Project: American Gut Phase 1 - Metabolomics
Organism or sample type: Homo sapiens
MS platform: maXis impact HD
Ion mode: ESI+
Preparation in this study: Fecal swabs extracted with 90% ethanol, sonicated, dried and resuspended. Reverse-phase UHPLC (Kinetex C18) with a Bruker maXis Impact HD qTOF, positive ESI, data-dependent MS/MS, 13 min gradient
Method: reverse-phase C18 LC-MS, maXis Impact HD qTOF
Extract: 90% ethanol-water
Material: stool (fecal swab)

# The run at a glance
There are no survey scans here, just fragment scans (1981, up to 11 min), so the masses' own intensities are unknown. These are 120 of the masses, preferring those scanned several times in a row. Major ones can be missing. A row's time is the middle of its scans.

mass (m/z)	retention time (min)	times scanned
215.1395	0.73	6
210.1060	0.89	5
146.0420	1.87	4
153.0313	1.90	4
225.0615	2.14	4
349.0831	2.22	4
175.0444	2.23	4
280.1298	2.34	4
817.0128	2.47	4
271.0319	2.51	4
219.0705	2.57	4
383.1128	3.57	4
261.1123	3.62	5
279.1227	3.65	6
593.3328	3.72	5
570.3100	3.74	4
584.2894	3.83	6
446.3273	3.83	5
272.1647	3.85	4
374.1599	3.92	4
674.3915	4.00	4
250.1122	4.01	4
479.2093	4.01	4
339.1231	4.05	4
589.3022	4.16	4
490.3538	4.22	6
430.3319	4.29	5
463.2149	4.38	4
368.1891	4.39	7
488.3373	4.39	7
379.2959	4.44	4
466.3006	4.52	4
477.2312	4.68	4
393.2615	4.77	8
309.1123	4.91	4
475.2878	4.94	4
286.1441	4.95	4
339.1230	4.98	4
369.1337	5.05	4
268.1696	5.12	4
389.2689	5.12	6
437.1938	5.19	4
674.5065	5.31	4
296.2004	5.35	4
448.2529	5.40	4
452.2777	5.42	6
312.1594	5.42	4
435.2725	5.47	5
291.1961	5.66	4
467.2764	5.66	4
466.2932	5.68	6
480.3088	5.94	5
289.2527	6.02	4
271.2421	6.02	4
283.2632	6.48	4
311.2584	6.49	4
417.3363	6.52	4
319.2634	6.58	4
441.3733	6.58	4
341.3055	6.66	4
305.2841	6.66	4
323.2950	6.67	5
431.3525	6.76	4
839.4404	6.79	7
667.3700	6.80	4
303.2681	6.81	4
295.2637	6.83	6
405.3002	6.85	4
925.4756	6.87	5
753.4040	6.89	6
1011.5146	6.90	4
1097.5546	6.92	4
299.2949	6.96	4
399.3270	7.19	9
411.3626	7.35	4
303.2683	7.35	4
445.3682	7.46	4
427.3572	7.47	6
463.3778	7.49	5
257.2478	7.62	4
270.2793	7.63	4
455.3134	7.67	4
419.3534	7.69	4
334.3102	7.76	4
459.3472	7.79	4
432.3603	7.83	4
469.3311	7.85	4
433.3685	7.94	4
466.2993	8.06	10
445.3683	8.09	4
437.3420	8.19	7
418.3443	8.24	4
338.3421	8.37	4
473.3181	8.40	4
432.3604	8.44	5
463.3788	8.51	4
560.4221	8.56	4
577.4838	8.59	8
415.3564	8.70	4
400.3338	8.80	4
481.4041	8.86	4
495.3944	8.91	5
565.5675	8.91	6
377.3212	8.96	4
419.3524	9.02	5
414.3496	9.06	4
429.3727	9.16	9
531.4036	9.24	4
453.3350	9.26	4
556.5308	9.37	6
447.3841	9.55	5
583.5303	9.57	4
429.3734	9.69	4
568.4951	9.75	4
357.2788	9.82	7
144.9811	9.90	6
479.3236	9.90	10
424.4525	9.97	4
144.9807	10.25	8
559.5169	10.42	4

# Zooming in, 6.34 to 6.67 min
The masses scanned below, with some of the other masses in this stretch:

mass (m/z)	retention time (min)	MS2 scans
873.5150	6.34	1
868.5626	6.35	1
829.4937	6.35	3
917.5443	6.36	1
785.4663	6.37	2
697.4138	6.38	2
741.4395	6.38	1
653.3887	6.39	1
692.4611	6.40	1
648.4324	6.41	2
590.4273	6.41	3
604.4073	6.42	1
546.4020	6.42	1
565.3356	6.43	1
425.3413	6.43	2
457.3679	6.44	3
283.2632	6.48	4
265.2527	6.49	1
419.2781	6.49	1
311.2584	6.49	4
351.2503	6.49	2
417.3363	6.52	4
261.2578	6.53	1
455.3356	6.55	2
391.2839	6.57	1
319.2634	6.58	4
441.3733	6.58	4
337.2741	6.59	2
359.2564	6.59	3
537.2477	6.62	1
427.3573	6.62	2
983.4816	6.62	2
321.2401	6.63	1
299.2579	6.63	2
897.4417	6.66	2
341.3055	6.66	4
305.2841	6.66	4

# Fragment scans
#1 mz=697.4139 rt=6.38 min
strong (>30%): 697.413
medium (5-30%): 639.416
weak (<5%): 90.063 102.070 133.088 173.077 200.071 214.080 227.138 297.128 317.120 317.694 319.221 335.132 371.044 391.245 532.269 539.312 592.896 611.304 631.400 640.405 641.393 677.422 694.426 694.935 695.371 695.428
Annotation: Best ion formula, uncertain: C35H62NaO12+. Another ion of the same compound would help confirm this.

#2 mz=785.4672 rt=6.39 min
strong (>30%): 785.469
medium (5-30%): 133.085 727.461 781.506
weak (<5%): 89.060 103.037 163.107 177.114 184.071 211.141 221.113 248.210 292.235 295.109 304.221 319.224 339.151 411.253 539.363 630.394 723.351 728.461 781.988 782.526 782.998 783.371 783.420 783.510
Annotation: Fragments with one fitting formula: 163.107 C6H15N2O3+, 89.060 C4H9O2+. Possible markers: 89.060 (polyethylene glycol unit). No confident formula. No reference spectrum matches.

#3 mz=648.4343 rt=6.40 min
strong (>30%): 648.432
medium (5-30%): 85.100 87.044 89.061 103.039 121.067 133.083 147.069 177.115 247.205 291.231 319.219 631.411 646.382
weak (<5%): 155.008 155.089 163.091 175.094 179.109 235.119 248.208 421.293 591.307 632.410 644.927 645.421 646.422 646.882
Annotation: Best ion formula, uncertain: C33H62NO11+. This scan alone may not settle the call.

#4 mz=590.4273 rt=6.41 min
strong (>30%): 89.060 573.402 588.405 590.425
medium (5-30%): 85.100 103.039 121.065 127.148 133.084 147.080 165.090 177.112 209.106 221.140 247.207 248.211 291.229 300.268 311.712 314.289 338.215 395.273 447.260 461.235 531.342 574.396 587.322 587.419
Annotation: Best ion formula, uncertain: C31H60NO9+. Likely class: Phenol ethers.
Assigned peaks:
  m/z 103.039 C4H7O3+
  m/z 121.065 C8H9O+
  m/z 127.148 C9H19+
  m/z 147.080 C10H11O+
  m/z 247.207 C17H27O+
  m/z 300.268 C21H34N+
  m/z 447.260 C22H39O9+ (C9H21N lost)
  m/z 573.402 C31H57O9+ (NH3 lost)
  m/z 574.396 C30H56NO9+ (CH4 lost)
  m/z 590.425 C31H60NO9+ precursor

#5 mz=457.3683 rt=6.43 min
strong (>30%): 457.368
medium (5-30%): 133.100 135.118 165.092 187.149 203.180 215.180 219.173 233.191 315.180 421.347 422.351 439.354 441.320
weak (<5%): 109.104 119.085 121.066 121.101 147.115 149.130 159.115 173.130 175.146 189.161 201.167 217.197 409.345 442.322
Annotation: Ion formula C30H49O3+; adduct and structure open. This scan alone may not settle the call.
Assigned peaks:
  m/z 119.085 C9H11+
  m/z 121.101 C9H13+
  m/z 135.118 C10H15+
  m/z 165.092 C10H13O2+
  m/z 187.149 C14H19+
  m/z 203.180 C15H23+
  m/z 215.180 C16H23+
  m/z 219.173 C15H23O+
  m/z 233.191 C16H25O+
  m/z 409.345 C29H45O+ (CH4O2 lost)
  m/z 421.347 C30H45O+ (2 H2O lost)
  m/z 457.368 C30H49O3+ precursor

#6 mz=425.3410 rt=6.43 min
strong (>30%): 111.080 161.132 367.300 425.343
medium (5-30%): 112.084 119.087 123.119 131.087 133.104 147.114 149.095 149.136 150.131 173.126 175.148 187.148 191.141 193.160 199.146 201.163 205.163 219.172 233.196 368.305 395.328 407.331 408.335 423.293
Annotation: Ion formula C29H45O2+; adduct and structure open.
Assigned peaks:
  m/z 111.080 C7H11O+
  m/z 119.087 C9H11+
  m/z 131.087 C10H11+
  m/z 149.095 C10H13O+
  m/z 161.132 C12H17+
  m/z 175.148 C13H19+
  m/z 187.148 C14H19+
  m/z 201.163 C15H21+
  m/z 367.300 C26H39O+ (C3H6O lost)
  m/z 407.331 C29H43O+ (H2O lost)
  m/z 425.343 C29H45O2+ precursor

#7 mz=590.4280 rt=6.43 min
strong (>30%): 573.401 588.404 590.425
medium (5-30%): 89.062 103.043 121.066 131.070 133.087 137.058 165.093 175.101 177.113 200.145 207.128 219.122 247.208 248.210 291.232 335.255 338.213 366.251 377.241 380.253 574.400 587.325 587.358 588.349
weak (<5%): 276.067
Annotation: Best ion formula, uncertain: C31H60NO9+.

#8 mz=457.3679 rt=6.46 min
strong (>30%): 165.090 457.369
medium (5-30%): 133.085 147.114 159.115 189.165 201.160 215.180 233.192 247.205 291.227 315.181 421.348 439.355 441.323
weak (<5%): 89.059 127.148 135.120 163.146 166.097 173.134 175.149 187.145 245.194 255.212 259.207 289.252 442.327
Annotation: Ion formula C30H49O3+; adduct and structure open.

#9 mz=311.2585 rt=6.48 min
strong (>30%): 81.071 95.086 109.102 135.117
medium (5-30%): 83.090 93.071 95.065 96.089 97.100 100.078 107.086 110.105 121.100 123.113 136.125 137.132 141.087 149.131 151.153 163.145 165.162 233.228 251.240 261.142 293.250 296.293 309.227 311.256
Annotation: Ion formula C19H35O3+; adduct and structure open. This scan alone may not settle the call.

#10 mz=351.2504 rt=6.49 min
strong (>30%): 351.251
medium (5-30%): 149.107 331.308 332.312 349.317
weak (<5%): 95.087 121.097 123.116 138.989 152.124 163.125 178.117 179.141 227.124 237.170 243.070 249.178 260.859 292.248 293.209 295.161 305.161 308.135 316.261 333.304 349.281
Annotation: Fragments with one fitting formula: 149.107 C9H13N2+, 121.097 C4H13N2O2+, 95.087 C7H11+. No confident formula. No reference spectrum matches.

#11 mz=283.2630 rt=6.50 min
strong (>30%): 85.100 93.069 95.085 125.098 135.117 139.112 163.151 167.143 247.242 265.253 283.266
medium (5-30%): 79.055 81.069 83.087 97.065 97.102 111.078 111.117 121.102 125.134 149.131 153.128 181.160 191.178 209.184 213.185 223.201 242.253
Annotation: Ion formula C18H35O2+; adduct and structure open.
Assigned peaks:
  m/z 79.055 C6H7+
  m/z 95.085 C7H11+ (C11H24O2 lost)
  m/z 97.065 C6H9O+ (C12H26O lost)
  m/z 97.102 C7H13+ (C11H22O2 lost)
  m/z 111.117 C8H15+ (C10H20O2 lost)
  m/z 121.102 C9H13+
  m/z 135.117 C10H15+
  m/z 139.112 C9H15O+ (C9H20O lost)
  m/z 153.128 C10H17O+ (C8H18O lost)
  m/z 167.143 C11H19O+ (C7H16O lost)
  m/z 181.160 C12H21O+ (C6H14O lost)
  m/z 213.185 C13H25O2+ (C5H10 lost)
  m/z 247.242 C18H31+ (2 H2O lost)
  m/z 265.253 C18H33O+ (H2O lost)
  m/z 283.266 C18H35O2+ precursor

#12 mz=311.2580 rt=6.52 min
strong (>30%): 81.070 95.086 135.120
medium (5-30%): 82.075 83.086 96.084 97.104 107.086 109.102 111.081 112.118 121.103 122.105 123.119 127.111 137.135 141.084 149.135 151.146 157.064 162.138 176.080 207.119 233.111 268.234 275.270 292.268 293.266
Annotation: Ion formula C19H35O3+; adduct and structure open.

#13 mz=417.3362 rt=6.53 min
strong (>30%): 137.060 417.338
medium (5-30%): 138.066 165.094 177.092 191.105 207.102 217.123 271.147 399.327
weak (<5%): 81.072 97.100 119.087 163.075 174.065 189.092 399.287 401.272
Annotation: Likely formula C27H44O3 ([M+H]+, ion C27H45O3+). This scan alone may not settle the call.
Assigned peaks:
  m/z 137.060 C8H9O2+
  m/z 163.075 C10H11O2+
  m/z 177.092 C11H13O2+
  m/z 207.102 C12H15O3+
  m/z 217.123 C14H17O2+
  m/z 399.327 C27H43O2+ (H2O lost)
  m/z 417.338 C27H45O3+ precursor

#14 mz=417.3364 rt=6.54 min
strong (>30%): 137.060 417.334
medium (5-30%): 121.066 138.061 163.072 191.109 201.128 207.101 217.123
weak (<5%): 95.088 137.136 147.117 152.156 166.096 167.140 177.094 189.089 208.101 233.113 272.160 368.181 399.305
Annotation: Likely formula C27H44O3 ([M+H]+, ion C27H45O3+). This scan alone may not settle the call.
Assigned peaks:
  m/z 137.060 C8H9O2+
  m/z 147.117 C11H15+
  m/z 201.128 C14H17O+
  m/z 207.101 C12H15O3+
  m/z 217.123 C14H17O2+
  m/z 417.334 C27H45O3+ precursor

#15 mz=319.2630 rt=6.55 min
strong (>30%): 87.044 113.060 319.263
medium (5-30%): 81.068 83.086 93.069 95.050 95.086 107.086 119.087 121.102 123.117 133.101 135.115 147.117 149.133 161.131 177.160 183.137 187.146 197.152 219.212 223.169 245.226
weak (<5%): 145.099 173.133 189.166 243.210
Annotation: Ion formula C21H35O2+; adduct and structure open.
Assigned peaks:
  m/z 83.086 C6H11+
  m/z 87.044 C4H7O2+
  m/z 93.069 C7H9+
  m/z 95.050 C6H7O+
  m/z 95.086 C7H11+
  m/z 107.086 C8H11+
  m/z 113.060 C6H9O2+
  m/z 123.117 C9H15+ (C12H20O2 lost)
  m/z 133.101 C10H13+ (C11H22O2 lost)
  m/z 147.117 C11H15+ (C10H20O2 lost)
  m/z 149.133 C11H17+ (C10H18O2 lost)
  m/z 173.133 C13H17+ (C8H18O2 lost)
  m/z 183.137 C11H19O2+ (C10H16 lost)
  m/z 223.169 C14H23O2+ (C7H12 lost)
  m/z 243.210 C18H27+ (C3H8O2 lost)
  m/z 245.226 C18H29+ (C3H6O2 lost)
  m/z 319.263 C21H35O2+ precursor

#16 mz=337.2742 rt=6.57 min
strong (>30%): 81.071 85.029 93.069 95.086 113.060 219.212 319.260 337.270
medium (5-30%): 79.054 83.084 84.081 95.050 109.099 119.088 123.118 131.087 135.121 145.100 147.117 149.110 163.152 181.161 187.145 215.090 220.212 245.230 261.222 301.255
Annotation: Mass differences fit 2 H2O to 301.255. Fragments with one fitting formula: 147.117 C11H15+, 113.060 C6H9O2+, 95.086 C7H11+, 93.069 C7H9+, 85.029 C4H5O2+, 84.081 C5H10N+, 81.071 C6H9+, 79.054 C6H7+. Possible markers: 84.081 (lysine or pipecolate immonium). No confident formula. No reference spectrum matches.

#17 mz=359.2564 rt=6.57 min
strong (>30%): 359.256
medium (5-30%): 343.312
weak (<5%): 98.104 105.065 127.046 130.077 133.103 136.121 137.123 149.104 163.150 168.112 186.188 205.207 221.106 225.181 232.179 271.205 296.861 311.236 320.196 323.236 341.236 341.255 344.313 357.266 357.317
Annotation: Ion formula C21H36NaO3+; adduct and structure open. Another ion of the same compound would help confirm this.

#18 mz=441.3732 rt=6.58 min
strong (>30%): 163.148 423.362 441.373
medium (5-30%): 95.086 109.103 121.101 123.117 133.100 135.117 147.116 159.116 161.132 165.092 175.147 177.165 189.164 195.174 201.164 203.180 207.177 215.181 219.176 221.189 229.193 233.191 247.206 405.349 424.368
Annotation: Ion formula C30H49O2+; adduct and structure open. Likely class: Prenol lipids.
Assigned peaks:
  m/z 95.086 C7H11+
  m/z 121.101 C9H13+
  m/z 123.117 C9H15+
  m/z 135.117 C10H15+
  m/z 147.116 C11H15+
  m/z 159.116 C12H15+
  m/z 161.132 C12H17+
  m/z 163.148 C12H19+
  m/z 165.092 C10H13O2+
  m/z 175.147 C13H19+
  m/z 177.165 C13H21+
  m/z 189.164 C14H21+
  m/z 195.174 C13H23O+
  m/z 201.164 C15H21+
  m/z 203.180 C15H23+
  m/z 221.189 C15H25O+
  m/z 233.191 C16H25O+
  m/z 247.206 C17H27O+ (C13H22O lost)
  m/z 423.362 C30H47O+ (H2O lost)
  m/z 441.373 C30H49O2+ precursor

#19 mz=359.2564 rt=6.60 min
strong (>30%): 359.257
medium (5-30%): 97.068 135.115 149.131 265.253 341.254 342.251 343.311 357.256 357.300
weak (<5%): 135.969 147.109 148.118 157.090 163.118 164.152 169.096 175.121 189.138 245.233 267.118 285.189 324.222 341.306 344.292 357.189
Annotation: Ion formula C21H36NaO3+; adduct and structure open. Another ion of the same compound would help confirm this.

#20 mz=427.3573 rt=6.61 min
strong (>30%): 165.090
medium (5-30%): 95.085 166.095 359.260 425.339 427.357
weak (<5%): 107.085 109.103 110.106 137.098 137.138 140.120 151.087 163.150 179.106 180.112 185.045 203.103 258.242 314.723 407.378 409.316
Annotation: Best ion formula, uncertain: C29H47O2+. Likely class: Prenol lipids.
Ranked candidates for C29H46O2 [M+H]+:
  CC(C)=CCCC(C)=CCCC(C)CCCC1(C)CCc2c(C)c(O)c(C)c(C)c2O1 (14%)
  not listed (86%)
Assigned peaks:
  m/z 95.085 C7H11+
  m/z 107.085 C8H11+
  m/z 165.090 C10H13O2+
  m/z 427.357 C29H47O2+ precursor

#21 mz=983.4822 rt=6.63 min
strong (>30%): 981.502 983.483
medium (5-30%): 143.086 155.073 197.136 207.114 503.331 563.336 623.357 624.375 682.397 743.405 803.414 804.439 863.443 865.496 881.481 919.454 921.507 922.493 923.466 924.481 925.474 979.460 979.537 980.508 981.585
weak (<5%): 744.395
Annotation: Best ion formula, uncertain: C47H76NaO20+.
Assigned peaks:
  m/z 143.086 C11H11+
  m/z 563.336 C33H48NaO6+
  m/z 623.357 C35H52NaO8+
  m/z 682.397 C36H58O12+•
  m/z 922.493 C46H75NaO17+•
  m/z 925.474 C45H74NaO18+ (C2H2O2 lost)
  m/z 983.483 C47H76NaO20+ precursor

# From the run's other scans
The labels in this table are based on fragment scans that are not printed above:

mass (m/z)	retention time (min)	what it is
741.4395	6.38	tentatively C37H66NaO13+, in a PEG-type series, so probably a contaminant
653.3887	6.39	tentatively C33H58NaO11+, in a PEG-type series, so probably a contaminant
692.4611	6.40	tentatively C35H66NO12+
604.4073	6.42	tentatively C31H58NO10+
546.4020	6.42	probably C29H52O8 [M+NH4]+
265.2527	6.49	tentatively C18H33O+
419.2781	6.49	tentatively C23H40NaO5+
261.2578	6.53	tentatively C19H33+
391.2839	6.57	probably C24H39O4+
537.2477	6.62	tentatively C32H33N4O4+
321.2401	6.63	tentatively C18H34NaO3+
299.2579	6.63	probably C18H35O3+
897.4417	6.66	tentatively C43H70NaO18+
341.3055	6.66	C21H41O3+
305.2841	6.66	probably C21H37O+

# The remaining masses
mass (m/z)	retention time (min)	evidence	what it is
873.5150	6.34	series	likely an ethoxylated polymer, in a series 44.026 Da apart in neutral mass
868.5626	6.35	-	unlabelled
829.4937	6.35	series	likely an ethoxylated polymer, in a series 44.026 Da apart in neutral mass
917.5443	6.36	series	likely an ethoxylated polymer, in a series 44.026 Da apart in neutral mass
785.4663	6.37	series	likely an ethoxylated polymer, in a series 44.026 Da apart in neutral mass
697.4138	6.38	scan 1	tentatively C35H62NaO12+, in a PEG-type series, so probably a contaminant
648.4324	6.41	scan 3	tentatively C33H62NO11+
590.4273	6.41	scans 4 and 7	tentatively C31H60NO9+
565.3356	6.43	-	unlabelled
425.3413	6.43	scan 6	C29H45O2+
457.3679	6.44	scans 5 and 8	probably C30H49O3+
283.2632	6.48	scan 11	C18H35O2+
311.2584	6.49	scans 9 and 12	probably C19H35O3+
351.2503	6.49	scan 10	unlabelled
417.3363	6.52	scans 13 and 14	probably C27H44O3 [M+H]+
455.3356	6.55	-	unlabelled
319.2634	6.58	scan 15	C21H35O2+
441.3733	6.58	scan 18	C30H49O2+
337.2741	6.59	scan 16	unlabelled
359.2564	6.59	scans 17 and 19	probably C21H36NaO3+
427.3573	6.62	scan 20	tentatively C29H47O2+
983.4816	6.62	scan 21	tentatively C47H76NaO20+